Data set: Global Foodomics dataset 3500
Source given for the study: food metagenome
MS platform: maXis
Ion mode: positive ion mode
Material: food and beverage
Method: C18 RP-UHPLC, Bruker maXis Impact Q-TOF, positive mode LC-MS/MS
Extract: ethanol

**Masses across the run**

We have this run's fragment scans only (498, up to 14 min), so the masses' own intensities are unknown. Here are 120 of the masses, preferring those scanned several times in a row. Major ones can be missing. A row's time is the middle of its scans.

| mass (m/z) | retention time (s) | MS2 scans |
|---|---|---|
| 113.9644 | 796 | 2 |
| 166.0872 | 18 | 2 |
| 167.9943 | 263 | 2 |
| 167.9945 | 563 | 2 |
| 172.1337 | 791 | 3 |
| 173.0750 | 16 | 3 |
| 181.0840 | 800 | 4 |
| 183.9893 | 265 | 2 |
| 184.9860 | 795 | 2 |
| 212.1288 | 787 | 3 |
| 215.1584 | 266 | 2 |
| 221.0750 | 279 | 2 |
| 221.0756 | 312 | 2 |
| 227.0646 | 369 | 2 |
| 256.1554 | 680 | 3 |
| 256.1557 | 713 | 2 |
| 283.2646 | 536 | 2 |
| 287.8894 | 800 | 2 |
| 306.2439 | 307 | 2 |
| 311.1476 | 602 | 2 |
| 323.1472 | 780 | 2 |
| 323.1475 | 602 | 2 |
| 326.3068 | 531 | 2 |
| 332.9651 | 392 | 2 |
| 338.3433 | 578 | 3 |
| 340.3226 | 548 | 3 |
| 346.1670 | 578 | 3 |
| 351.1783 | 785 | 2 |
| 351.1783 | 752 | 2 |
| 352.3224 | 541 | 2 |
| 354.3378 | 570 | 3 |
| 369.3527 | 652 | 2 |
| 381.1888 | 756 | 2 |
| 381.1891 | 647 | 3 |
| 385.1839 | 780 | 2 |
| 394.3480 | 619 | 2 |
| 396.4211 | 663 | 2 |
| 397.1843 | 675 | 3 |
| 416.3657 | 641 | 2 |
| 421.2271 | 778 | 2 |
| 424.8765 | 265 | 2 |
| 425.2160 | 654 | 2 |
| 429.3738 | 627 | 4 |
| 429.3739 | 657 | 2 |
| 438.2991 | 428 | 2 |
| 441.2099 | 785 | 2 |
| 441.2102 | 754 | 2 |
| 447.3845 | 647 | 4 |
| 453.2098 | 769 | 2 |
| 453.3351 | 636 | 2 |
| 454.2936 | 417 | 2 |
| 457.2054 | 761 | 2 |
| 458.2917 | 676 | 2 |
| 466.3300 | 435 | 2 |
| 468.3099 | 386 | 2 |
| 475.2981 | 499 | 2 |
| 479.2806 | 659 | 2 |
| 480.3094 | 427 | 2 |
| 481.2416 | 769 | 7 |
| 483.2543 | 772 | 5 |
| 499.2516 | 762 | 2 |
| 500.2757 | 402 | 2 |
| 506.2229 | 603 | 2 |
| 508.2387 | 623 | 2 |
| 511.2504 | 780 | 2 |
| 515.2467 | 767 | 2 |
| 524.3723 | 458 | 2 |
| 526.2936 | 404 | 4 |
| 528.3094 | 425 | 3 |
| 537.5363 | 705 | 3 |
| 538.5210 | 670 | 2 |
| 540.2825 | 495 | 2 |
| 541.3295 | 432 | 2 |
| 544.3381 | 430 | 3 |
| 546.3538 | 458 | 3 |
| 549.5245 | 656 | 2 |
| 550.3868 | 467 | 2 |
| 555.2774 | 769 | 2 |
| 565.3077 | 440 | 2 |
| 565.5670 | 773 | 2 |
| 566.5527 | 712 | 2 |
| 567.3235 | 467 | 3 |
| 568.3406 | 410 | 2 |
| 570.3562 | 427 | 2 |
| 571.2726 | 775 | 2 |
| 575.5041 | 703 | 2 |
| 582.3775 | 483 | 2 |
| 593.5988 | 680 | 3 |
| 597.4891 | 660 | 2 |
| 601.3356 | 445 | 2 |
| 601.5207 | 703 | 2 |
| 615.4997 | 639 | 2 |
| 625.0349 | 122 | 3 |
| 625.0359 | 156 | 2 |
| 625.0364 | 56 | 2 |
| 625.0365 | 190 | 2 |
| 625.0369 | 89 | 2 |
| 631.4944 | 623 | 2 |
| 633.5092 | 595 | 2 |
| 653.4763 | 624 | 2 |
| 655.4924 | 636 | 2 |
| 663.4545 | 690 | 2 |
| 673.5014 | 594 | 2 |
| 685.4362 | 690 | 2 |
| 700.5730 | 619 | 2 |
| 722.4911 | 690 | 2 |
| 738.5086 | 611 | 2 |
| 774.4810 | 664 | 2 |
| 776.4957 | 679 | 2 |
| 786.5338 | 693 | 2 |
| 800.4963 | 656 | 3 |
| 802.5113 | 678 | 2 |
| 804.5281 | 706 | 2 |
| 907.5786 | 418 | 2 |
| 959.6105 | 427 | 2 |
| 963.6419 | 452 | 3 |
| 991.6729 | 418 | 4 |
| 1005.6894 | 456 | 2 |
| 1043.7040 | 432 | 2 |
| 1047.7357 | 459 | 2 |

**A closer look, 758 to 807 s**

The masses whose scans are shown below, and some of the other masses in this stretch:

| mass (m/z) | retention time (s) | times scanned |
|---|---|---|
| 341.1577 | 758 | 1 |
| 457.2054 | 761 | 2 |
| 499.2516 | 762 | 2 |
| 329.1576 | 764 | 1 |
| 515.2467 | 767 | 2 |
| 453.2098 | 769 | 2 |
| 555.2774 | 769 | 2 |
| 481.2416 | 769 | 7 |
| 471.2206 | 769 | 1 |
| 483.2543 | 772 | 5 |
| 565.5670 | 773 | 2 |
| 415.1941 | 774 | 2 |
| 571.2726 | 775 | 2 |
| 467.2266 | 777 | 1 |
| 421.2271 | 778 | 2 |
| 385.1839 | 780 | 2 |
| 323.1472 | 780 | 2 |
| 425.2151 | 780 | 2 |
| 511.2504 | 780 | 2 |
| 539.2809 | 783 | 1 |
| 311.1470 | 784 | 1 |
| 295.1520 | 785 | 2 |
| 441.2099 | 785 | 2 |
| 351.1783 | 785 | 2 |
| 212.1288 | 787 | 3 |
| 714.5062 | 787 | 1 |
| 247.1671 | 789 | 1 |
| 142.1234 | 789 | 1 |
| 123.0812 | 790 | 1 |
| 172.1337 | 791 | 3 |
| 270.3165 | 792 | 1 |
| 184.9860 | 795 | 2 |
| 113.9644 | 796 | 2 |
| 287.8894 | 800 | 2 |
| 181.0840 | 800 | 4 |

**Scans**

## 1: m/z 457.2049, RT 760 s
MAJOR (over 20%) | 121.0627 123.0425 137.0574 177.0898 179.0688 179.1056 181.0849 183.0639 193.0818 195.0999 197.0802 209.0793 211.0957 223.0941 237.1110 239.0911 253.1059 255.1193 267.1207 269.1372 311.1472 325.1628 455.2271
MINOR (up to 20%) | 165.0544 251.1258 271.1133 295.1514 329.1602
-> C20H34NaO10+; most likely C20H34O10 as [M+Na]+. No structure assigned. Confidence 0.82.
Fragment ions:
  325.1628: C15H26NaO6+
  311.1472: C14H24NaO6+
  269.1372: C12H22NaO5+
  267.1207: C12H20NaO5+
  253.1059: C11H18NaO5+
  251.1258: C12H20NaO4+
  239.0911: C10H16NaO5+
  211.0957: C9H16NaO4+
  197.0802: C8H14NaO4+
  195.0999: C9H16NaO3+
  183.0639: C7H12NaO4+
  181.0849: C8H14NaO3+
  179.1056: C9H16NaO2+
  179.0688: C8H12NaO3+
  177.0898: C9H14NaO2+
  165.0544: C7H10NaO3+
  137.0574: C6H10NaO2+
  121.0627: C6H10NaO+

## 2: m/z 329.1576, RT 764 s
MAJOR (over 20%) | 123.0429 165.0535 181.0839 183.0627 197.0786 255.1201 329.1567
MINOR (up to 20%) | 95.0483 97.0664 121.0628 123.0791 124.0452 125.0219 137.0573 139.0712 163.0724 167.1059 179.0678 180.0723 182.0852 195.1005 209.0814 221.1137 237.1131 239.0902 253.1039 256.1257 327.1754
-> Fragments with one fitting formula: 97.0664 C6H9O+. No formula scored well. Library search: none.

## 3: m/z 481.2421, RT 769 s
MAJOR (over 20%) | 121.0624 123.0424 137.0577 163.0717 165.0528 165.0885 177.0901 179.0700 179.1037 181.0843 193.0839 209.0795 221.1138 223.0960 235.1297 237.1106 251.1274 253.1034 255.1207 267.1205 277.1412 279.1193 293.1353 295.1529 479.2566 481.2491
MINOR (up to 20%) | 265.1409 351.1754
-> C23H38NaO9+; most likely C23H38O9 as [M+Na]+. No structure assigned. This scan alone may not settle the call. Confidence 0.72.
Fragment ions:
  481.2491: C23H38NaO9+ (precursor)
  295.1529: C14H24NaO5+
  255.1207: C11H20NaO5+
  253.1034: C20H13+
  251.1274: C12H20NaO4+
  223.0960: C10H16NaO4+
  193.0839: C9H14NaO3+
  181.0843: C8H14NaO3+
  179.0700: C8H12NaO3+
  177.0901: C9H14NaO2+
  165.0528: C7H10NaO3+
  137.0577: C6H10NaO2+
  121.0624: C6H10NaO+

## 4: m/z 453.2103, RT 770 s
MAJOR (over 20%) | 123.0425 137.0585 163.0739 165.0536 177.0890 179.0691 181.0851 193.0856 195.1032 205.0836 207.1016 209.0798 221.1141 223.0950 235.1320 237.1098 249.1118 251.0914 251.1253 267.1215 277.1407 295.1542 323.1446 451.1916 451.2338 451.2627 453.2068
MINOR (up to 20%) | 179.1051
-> C21H34NaO9+; most likely C21H34O9 as [M+Na]+. No structure assigned. Confidence 0.76.
Fragment ions:
  295.1542: C14H24NaO5+
  267.1215: C12H20NaO5+
  251.0914: C11H16NaO5+
  249.1118: C12H18NaO4+
  235.1320: C12H20NaO3+
  223.0950: C10H16NaO4+
  207.1016: C10H16NaO3+
  195.1032: C11H15O3+
  193.0856: C9H14NaO3+
  181.0851: C8H14NaO3+
  179.1051: C9H16NaO2+
  179.0691: C8H12NaO3+
  177.0890: C9H14NaO2+
  165.0536: C7H10NaO3+
  163.0739: C8H12NaO2+
  137.0585: C6H10NaO2+

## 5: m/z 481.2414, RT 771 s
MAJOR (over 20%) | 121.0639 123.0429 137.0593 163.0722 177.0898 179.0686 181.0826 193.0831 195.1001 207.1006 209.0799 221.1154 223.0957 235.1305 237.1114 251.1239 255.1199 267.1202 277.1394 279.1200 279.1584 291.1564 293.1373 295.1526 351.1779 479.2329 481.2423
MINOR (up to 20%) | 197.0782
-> C23H38NaO9+; most likely C23H38O9 as [M+Na]+. No structure assigned. This scan alone may not settle the call. Confidence 0.72.
Fragment ions:
  481.2423: C23H38NaO9+ (precursor)
  295.1526: C14H24NaO5+
  293.1373: C14H22NaO5+
  279.1584: C14H24NaO4+
  255.1199: C20H15+
  223.0957: C10H16NaO4+
  221.1154: C11H18NaO3+
  207.1006: C10H16NaO3+
  195.1001: C9H16NaO3+
  179.0686: C8H12NaO3+
  177.0898: C9H14NaO2+
  121.0639: C6H10NaO+

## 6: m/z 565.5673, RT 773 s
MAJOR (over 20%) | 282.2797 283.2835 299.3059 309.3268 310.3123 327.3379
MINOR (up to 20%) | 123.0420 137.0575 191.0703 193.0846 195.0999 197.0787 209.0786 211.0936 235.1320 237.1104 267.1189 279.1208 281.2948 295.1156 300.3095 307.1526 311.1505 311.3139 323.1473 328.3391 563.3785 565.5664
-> [M+H]+ of C36H72N2O2; probably N-[2-(hexadecanoylamino)ethyl]octadecanamide, CCCCCCCCCCCCCCCCCC(=O)NCCNC(=O)CCCCCCCCCCCCCCC or a near isomer. This scan alone may not settle the call. Confidence 0.73.
Fragment ions:
  565.5664: C36H73N2O2+ (precursor)
  327.3379: C20H43N2O+
  310.3123: C20H40NO+
  309.3268: C20H41N2+
  282.2797: C18H36NO+

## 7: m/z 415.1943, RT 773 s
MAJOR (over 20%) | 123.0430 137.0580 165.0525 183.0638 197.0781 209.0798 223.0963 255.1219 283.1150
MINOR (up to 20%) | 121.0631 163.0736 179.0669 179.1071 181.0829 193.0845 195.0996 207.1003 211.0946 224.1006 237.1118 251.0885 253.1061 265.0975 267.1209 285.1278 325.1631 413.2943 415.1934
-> Tentative composition C18H32NaO9+. This ion alone may not settle the call. Confidence 0.88.
Fragment ions:
  415.1934: C18H32NaO9+ (precursor)
  325.1631: C15H26NaO6+ loss of C3H6O3
  267.1209: C12H20NaO5+
  255.1219: C11H20NaO5+
  253.1061: C11H18NaO5+
  223.0963: C10H16NaO4+
  211.0946: C9H16NaO4+
  207.1003: C10H16NaO3+
  195.0996: C9H16NaO3+
  193.0845: C9H14NaO3+
  183.0638: C7H12NaO4+
  179.1071: C11H15O2+
  165.0525: C7H10NaO3+
  163.0736: C8H12NaO2+
  137.0580: C6H10NaO2+
  121.0631: C6H10NaO+

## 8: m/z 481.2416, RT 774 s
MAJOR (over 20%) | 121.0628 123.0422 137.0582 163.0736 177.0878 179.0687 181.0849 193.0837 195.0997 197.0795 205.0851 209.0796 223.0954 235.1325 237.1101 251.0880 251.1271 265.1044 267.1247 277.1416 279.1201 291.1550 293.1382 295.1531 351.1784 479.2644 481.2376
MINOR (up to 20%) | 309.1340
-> C23H38NaO9+; most likely C23H38O9 as [M+Na]+. No structure assigned. This scan alone may not settle the call. Confidence 0.72.
Fragment ions:
  351.1784: C17H28NaO6+
  295.1531: C14H24NaO5+
  293.1382: C14H22NaO5+
  277.1416: C14H22NaO4+
  267.1247: C14H19O5+
  251.1271: C12H20NaO4+
  235.1325: C12H20NaO3+
  223.0954: C10H16NaO4+
  205.0851: C10H14NaO3+
  197.0795: C8H14NaO4+
  195.0997: C9H16NaO3+
  181.0849: C8H14NaO3+
  179.0687: C8H12NaO3+
  163.0736: C8H12NaO2+
  137.0582: C6H10NaO2+
  121.0628: C6H10NaO+

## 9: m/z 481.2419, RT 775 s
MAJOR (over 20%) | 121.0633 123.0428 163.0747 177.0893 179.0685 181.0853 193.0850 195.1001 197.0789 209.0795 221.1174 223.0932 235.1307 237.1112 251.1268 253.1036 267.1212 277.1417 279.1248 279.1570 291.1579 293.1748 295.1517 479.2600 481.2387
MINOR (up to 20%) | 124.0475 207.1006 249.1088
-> C23H38NaO9+; most likely C23H38O9 as [M+Na]+. No structure assigned. This scan alone may not settle the call. Confidence 0.75.
Fragment ions:
  481.2387: C23H38NaO9+ (precursor)
  293.1748: C15H26NaO4+
  291.1579: C15H24NaO4+
  279.1570: C14H24NaO4+
  279.1248: C15H19O5+
  277.1417: C14H22NaO4+
  267.1212: C12H20NaO5+
  253.1036: C20H13+
  251.1268: C12H20NaO4+
  235.1307: C12H20NaO3+
  221.1174: C11H18NaO3+
  207.1006: C10H16NaO3+
  197.0789: C8H14NaO4+
  195.1001: C9H16NaO3+
  193.0850: C9H14NaO3+
  181.0853: C8H14NaO3+
  179.0685: C8H12NaO3+
  177.0893: C9H14NaO2+
  163.0747: C8H12NaO2+
  121.0633: C6H10NaO+

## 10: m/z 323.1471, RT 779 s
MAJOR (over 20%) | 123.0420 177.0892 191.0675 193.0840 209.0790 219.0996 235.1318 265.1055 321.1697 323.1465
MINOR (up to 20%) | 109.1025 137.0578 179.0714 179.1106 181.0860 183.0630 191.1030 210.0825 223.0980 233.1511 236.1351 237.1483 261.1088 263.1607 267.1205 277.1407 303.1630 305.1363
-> C15H24NaO6+; most likely C15H24O6 as [M+Na]+. No structure assigned. This scan alone may not settle the call. Confidence 0.82.
Fragment ions:
  323.1465: C15H24NaO6+ (precursor)
  305.1363: C15H22NaO5+ loss of H2O
  265.1055: C12H18NaO5+ loss of C3H6O
  237.1483: C12H22NaO3+ loss of C3H2O3
  235.1318: C12H20NaO3+ loss of C3H4O3
  223.0980: C12H15O4+
  219.0996: C11H16NaO3+
  193.0840: C9H14NaO3+
  183.0630: C7H12NaO4+
  179.0714: C10H11O3+
  177.0892: C9H14NaO2+
  137.0578: C6H10NaO2+
  109.1025: C8H13+

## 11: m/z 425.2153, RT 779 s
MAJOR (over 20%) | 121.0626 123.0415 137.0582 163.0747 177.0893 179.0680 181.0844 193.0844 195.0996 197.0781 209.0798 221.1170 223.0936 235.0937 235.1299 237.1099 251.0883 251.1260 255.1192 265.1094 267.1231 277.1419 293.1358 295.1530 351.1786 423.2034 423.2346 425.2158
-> C20H34NaO8+; most likely C20H34O8 as [M+Na]+. No structure assigned. Confidence 0.90.
Fragment ions:
  425.2158: C20H34NaO8+ (precursor)
  351.1786: C17H28NaO6+ loss of C3H6O2
  295.1530: C14H24NaO5+
  277.1419: C14H22NaO4+
  251.1260: C12H20NaO4+
  221.1170: C11H18NaO3+
  195.0996: C9H16NaO3+
  193.0844: C9H14NaO3+
  181.0844: C8H14NaO3+
  179.0680: C8H12NaO3+
  177.0893: C9H14NaO2+
  163.0747: C8H12NaO2+
  137.0582: C6H10NaO2+
  121.0626: C6H10NaO+

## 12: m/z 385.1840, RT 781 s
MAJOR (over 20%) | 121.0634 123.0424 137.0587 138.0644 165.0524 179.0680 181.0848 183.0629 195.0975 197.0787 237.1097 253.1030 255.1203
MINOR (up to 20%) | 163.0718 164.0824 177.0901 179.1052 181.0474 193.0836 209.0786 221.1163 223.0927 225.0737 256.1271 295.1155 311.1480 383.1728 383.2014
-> Tentative composition C17H30NaO8+. This scan alone may not settle the call.

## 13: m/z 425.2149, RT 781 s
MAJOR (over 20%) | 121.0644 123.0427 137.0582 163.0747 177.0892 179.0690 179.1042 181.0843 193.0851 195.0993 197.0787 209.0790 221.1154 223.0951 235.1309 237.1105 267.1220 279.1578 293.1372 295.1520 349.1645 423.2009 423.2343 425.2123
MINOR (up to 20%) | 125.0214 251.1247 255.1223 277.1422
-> C20H34NaO8+; most likely C20H34O8 as [M+Na]+. No structure assigned. Confidence 0.90.
Fragment ions:
  349.1645: C17H26NaO6+ loss of C3H8O2
  295.1520: C14H24NaO5+
  293.1372: C14H22NaO5+
  279.1578: C14H24NaO4+
  277.1422: C14H22NaO4+
  267.1220: C12H20NaO5+
  255.1223: C11H20NaO5+
  235.1309: C12H20NaO3+
  223.0951: C10H16NaO4+
  221.1154: C11H18NaO3+
  197.0787: C8H14NaO4+
  193.0851: C9H14NaO3+
  181.0843: C8H14NaO3+
  179.0690: C8H12NaO3+
  177.0892: C9H14NaO2+
  163.0747: C8H12NaO2+
  137.0582: C6H10NaO2+
  125.0214: C4H6NaO3+

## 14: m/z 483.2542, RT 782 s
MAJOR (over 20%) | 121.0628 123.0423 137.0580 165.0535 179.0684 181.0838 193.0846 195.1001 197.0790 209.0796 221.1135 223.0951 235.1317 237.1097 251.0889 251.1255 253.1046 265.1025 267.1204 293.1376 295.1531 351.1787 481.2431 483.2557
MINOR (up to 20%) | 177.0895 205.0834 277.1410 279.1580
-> No formula scored well. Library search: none.

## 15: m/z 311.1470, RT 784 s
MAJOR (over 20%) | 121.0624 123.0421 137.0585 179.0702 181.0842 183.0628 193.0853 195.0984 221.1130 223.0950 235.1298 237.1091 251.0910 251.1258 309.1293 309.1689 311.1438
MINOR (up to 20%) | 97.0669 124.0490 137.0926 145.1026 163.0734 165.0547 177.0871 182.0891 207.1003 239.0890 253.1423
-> C14H24NaO6+; most likely C14H24O6 as [M+Na]+. No structure assigned. Confidence 0.81.
Fragment ions:
  253.1423: C12H22NaO4+ loss of C2H2O2
  251.1258: C12H20NaO4+ loss of C2H4O2
  251.0910: C11H16NaO5+ loss of C3H8O
  223.0950: C10H16NaO4+ loss of C4H8O2
  207.1003: C10H16NaO3+
  193.0853: C9H14NaO3+
  181.0842: C8H14NaO3+
  179.0702: C8H12NaO3+
  163.0734: C8H12NaO2+
  145.1026: C11H13+
  137.0585: C6H10NaO2+
  121.0624: C6H10NaO+

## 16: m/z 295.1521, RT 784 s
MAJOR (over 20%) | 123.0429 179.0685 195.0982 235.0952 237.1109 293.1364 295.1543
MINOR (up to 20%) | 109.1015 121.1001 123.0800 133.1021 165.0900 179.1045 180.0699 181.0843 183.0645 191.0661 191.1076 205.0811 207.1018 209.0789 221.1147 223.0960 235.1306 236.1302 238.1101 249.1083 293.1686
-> Tentative composition C14H24NaO5+. Confidence 0.80.
Ranked candidates for C14H24O5 [M+Na]+:
  1,2-bis[(4S)-2,2-dimethyl-1,3-dioxolan-4-yl]but-3-en-2-ol, C=CC(O)(CC1COC(C)(C)O1)C1COC(C)(C)O1 16%
  other 84%
Fragment ions:
  295.1543: C14H24NaO5+ (precursor)
  235.0952: C11H16NaO4+ loss of C3H8O
  223.0960: C10H16NaO4+ loss of C4H8O
  191.1076: C12H15O2+
  183.0645: C7H12NaO4+
  181.0843: C8H14NaO3+
  179.1045: C9H16NaO2+
  179.0685: C8H12NaO3+
  165.0900: C8H14NaO2+
  133.1021: C10H13+
  109.1015: C8H13+

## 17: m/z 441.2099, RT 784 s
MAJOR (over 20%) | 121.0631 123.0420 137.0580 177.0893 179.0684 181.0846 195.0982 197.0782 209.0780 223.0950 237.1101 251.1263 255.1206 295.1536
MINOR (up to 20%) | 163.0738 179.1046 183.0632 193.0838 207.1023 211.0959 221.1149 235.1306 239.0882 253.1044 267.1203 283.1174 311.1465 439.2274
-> C20H34NaO9+; most likely C20H34O9 as [M+Na]+. No structure assigned. This scan alone may not settle the call. Confidence 0.78.
Fragment ions:
  295.1536: C14H24NaO5+
  283.1174: C12H20NaO6+
  255.1206: C11H20NaO5+
  251.1263: C12H20NaO4+
  223.0950: C10H16NaO4+
  211.0959: C9H16NaO4+
  207.1023: C12H15O3+
  193.0838: C9H14NaO3+
  183.0632: C7H12NaO4+
  181.0846: C8H14NaO3+
  179.1046: C9H16NaO2+
  179.0684: C8H12NaO3+
  177.0893: C9H14NaO2+
  163.0738: C8H12NaO2+
  137.0580: C6H10NaO2+
  121.0631: C6H10NaO+

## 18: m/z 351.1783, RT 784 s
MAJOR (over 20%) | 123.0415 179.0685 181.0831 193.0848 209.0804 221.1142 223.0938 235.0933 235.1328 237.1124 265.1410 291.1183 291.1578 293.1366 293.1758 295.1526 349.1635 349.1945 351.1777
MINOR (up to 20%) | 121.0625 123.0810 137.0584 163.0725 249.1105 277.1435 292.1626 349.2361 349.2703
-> Mass differences fit C2H4O2 to 291.1578. No formula scored well. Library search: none.

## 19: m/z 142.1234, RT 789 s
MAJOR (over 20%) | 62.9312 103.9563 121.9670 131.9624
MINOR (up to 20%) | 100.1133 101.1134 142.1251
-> Tentative composition C8H16NO+. Some main peaks are unassigned, so the spectrum may be mixed.

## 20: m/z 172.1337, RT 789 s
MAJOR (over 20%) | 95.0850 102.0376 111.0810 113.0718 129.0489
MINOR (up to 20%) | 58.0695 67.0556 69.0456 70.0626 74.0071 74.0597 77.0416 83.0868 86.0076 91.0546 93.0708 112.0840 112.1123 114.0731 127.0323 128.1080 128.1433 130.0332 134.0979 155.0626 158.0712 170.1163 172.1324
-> Tentative composition C9H18NO2+. The call may need more than this one scan. Some main peaks are unassigned, so the spectrum may be mixed.

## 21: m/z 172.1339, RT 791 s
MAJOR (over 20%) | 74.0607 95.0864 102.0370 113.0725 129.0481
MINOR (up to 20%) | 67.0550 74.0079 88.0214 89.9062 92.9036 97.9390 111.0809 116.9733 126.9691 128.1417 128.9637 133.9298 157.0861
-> Fragments with one fitting formula: 113.0725 C5H9N2O+, 95.0864 C7H11+, 74.0607 C3H8NO+, 67.0550 C5H7+. No formula scored well. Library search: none.

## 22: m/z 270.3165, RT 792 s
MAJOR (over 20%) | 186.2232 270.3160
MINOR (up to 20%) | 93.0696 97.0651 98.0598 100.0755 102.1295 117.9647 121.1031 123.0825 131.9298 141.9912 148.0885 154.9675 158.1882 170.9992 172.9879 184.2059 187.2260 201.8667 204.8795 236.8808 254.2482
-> Tentative composition C18H40N+. This scan alone may not settle the call. Confidence 0.86.
Fragment ions:
  270.3160: C18H40N+ (precursor)
  186.2232: C12H28N+ loss of C6H12

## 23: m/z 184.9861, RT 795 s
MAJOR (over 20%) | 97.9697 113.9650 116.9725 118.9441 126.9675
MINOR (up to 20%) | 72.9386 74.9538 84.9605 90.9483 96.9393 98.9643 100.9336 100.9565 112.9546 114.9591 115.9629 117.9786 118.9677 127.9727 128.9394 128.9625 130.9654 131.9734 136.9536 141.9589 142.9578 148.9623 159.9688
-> Likely inorganic or metal-containing ion. Confidence 0.80.

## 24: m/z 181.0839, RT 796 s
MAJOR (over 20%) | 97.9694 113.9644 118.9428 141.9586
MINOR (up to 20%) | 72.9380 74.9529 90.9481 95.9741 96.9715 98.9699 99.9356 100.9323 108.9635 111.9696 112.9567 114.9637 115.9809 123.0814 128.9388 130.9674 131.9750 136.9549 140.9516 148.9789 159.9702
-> Likely inorganic or metal-containing ion. Confidence 0.80.

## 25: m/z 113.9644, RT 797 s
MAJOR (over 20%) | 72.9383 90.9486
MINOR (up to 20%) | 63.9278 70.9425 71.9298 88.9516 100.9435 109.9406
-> Likely inorganic or metal-containing ion. Confidence 0.80.

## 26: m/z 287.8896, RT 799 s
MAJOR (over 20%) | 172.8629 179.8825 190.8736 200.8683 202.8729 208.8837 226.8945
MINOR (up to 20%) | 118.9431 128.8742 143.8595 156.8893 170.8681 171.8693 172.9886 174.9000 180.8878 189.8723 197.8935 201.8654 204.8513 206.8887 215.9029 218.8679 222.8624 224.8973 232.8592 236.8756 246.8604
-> Likely inorganic or metal-containing ion. Confidence 0.80.

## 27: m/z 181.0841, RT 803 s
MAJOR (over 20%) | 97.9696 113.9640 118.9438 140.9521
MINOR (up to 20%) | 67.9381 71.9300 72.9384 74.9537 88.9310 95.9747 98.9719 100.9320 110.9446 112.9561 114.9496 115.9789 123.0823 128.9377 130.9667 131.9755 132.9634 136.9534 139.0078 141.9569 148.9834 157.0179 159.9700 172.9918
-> Likely inorganic or metal-containing ion. Confidence 0.80.

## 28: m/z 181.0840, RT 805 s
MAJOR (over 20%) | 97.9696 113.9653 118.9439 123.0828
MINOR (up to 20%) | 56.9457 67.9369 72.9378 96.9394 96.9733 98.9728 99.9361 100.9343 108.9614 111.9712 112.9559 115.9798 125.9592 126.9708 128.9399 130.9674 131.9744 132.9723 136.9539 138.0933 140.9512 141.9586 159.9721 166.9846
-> Likely inorganic or metal-containing ion. Confidence 0.80.

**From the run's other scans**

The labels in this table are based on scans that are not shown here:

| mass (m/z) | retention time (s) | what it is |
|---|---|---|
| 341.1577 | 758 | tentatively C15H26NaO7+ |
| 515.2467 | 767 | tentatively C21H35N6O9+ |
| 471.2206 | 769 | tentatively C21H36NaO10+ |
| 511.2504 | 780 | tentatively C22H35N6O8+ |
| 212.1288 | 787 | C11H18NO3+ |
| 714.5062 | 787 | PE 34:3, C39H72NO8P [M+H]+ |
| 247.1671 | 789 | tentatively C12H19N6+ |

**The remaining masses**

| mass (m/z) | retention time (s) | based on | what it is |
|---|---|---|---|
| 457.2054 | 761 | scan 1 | probably C20H34O10 [M+Na]+ |
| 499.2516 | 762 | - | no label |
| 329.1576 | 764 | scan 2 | no label |
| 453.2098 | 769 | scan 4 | probably C21H34O9 [M+Na]+ |
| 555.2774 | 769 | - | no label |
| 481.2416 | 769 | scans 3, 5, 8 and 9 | probably C23H38O9 [M+Na]+ |
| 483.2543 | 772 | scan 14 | no label |
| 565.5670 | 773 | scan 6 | likely N-[2-(hexadecanoylamino)ethyl]octadecanamide or an isomer, C36H72N2O2 [M+H]+, usually a lab contaminant |
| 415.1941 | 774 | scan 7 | tentatively C18H32NaO9+ |
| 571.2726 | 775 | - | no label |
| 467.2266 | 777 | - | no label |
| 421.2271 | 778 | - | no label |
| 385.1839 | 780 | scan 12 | tentatively C17H30NaO8+ |
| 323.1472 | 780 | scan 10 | probably C15H24O6 [M+Na]+ |
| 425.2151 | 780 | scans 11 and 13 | probably C20H34O8 [M+Na]+ |
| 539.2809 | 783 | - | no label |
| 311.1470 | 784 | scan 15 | probably C14H24O6 [M+Na]+ |
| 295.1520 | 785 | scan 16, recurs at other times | tentatively C14H24NaO5+ (perhaps background, or a peak's tail) |
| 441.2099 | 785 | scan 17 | probably C20H34O9 [M+Na]+ |
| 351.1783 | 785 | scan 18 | no label |
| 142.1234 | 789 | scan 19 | tentatively C8H16NO+ (the spectrum may be mixed) |
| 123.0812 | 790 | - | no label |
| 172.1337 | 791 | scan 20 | tentatively C9H18NO2+ (the spectrum may be mixed) |
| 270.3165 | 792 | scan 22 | tentatively C18H40N+ |
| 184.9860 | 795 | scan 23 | probably an inorganic or metal-containing ion |
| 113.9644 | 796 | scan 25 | probably an inorganic or metal-containing ion |
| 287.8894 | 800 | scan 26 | probably an inorganic or metal-containing ion |
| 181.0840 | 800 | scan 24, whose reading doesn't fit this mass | no label |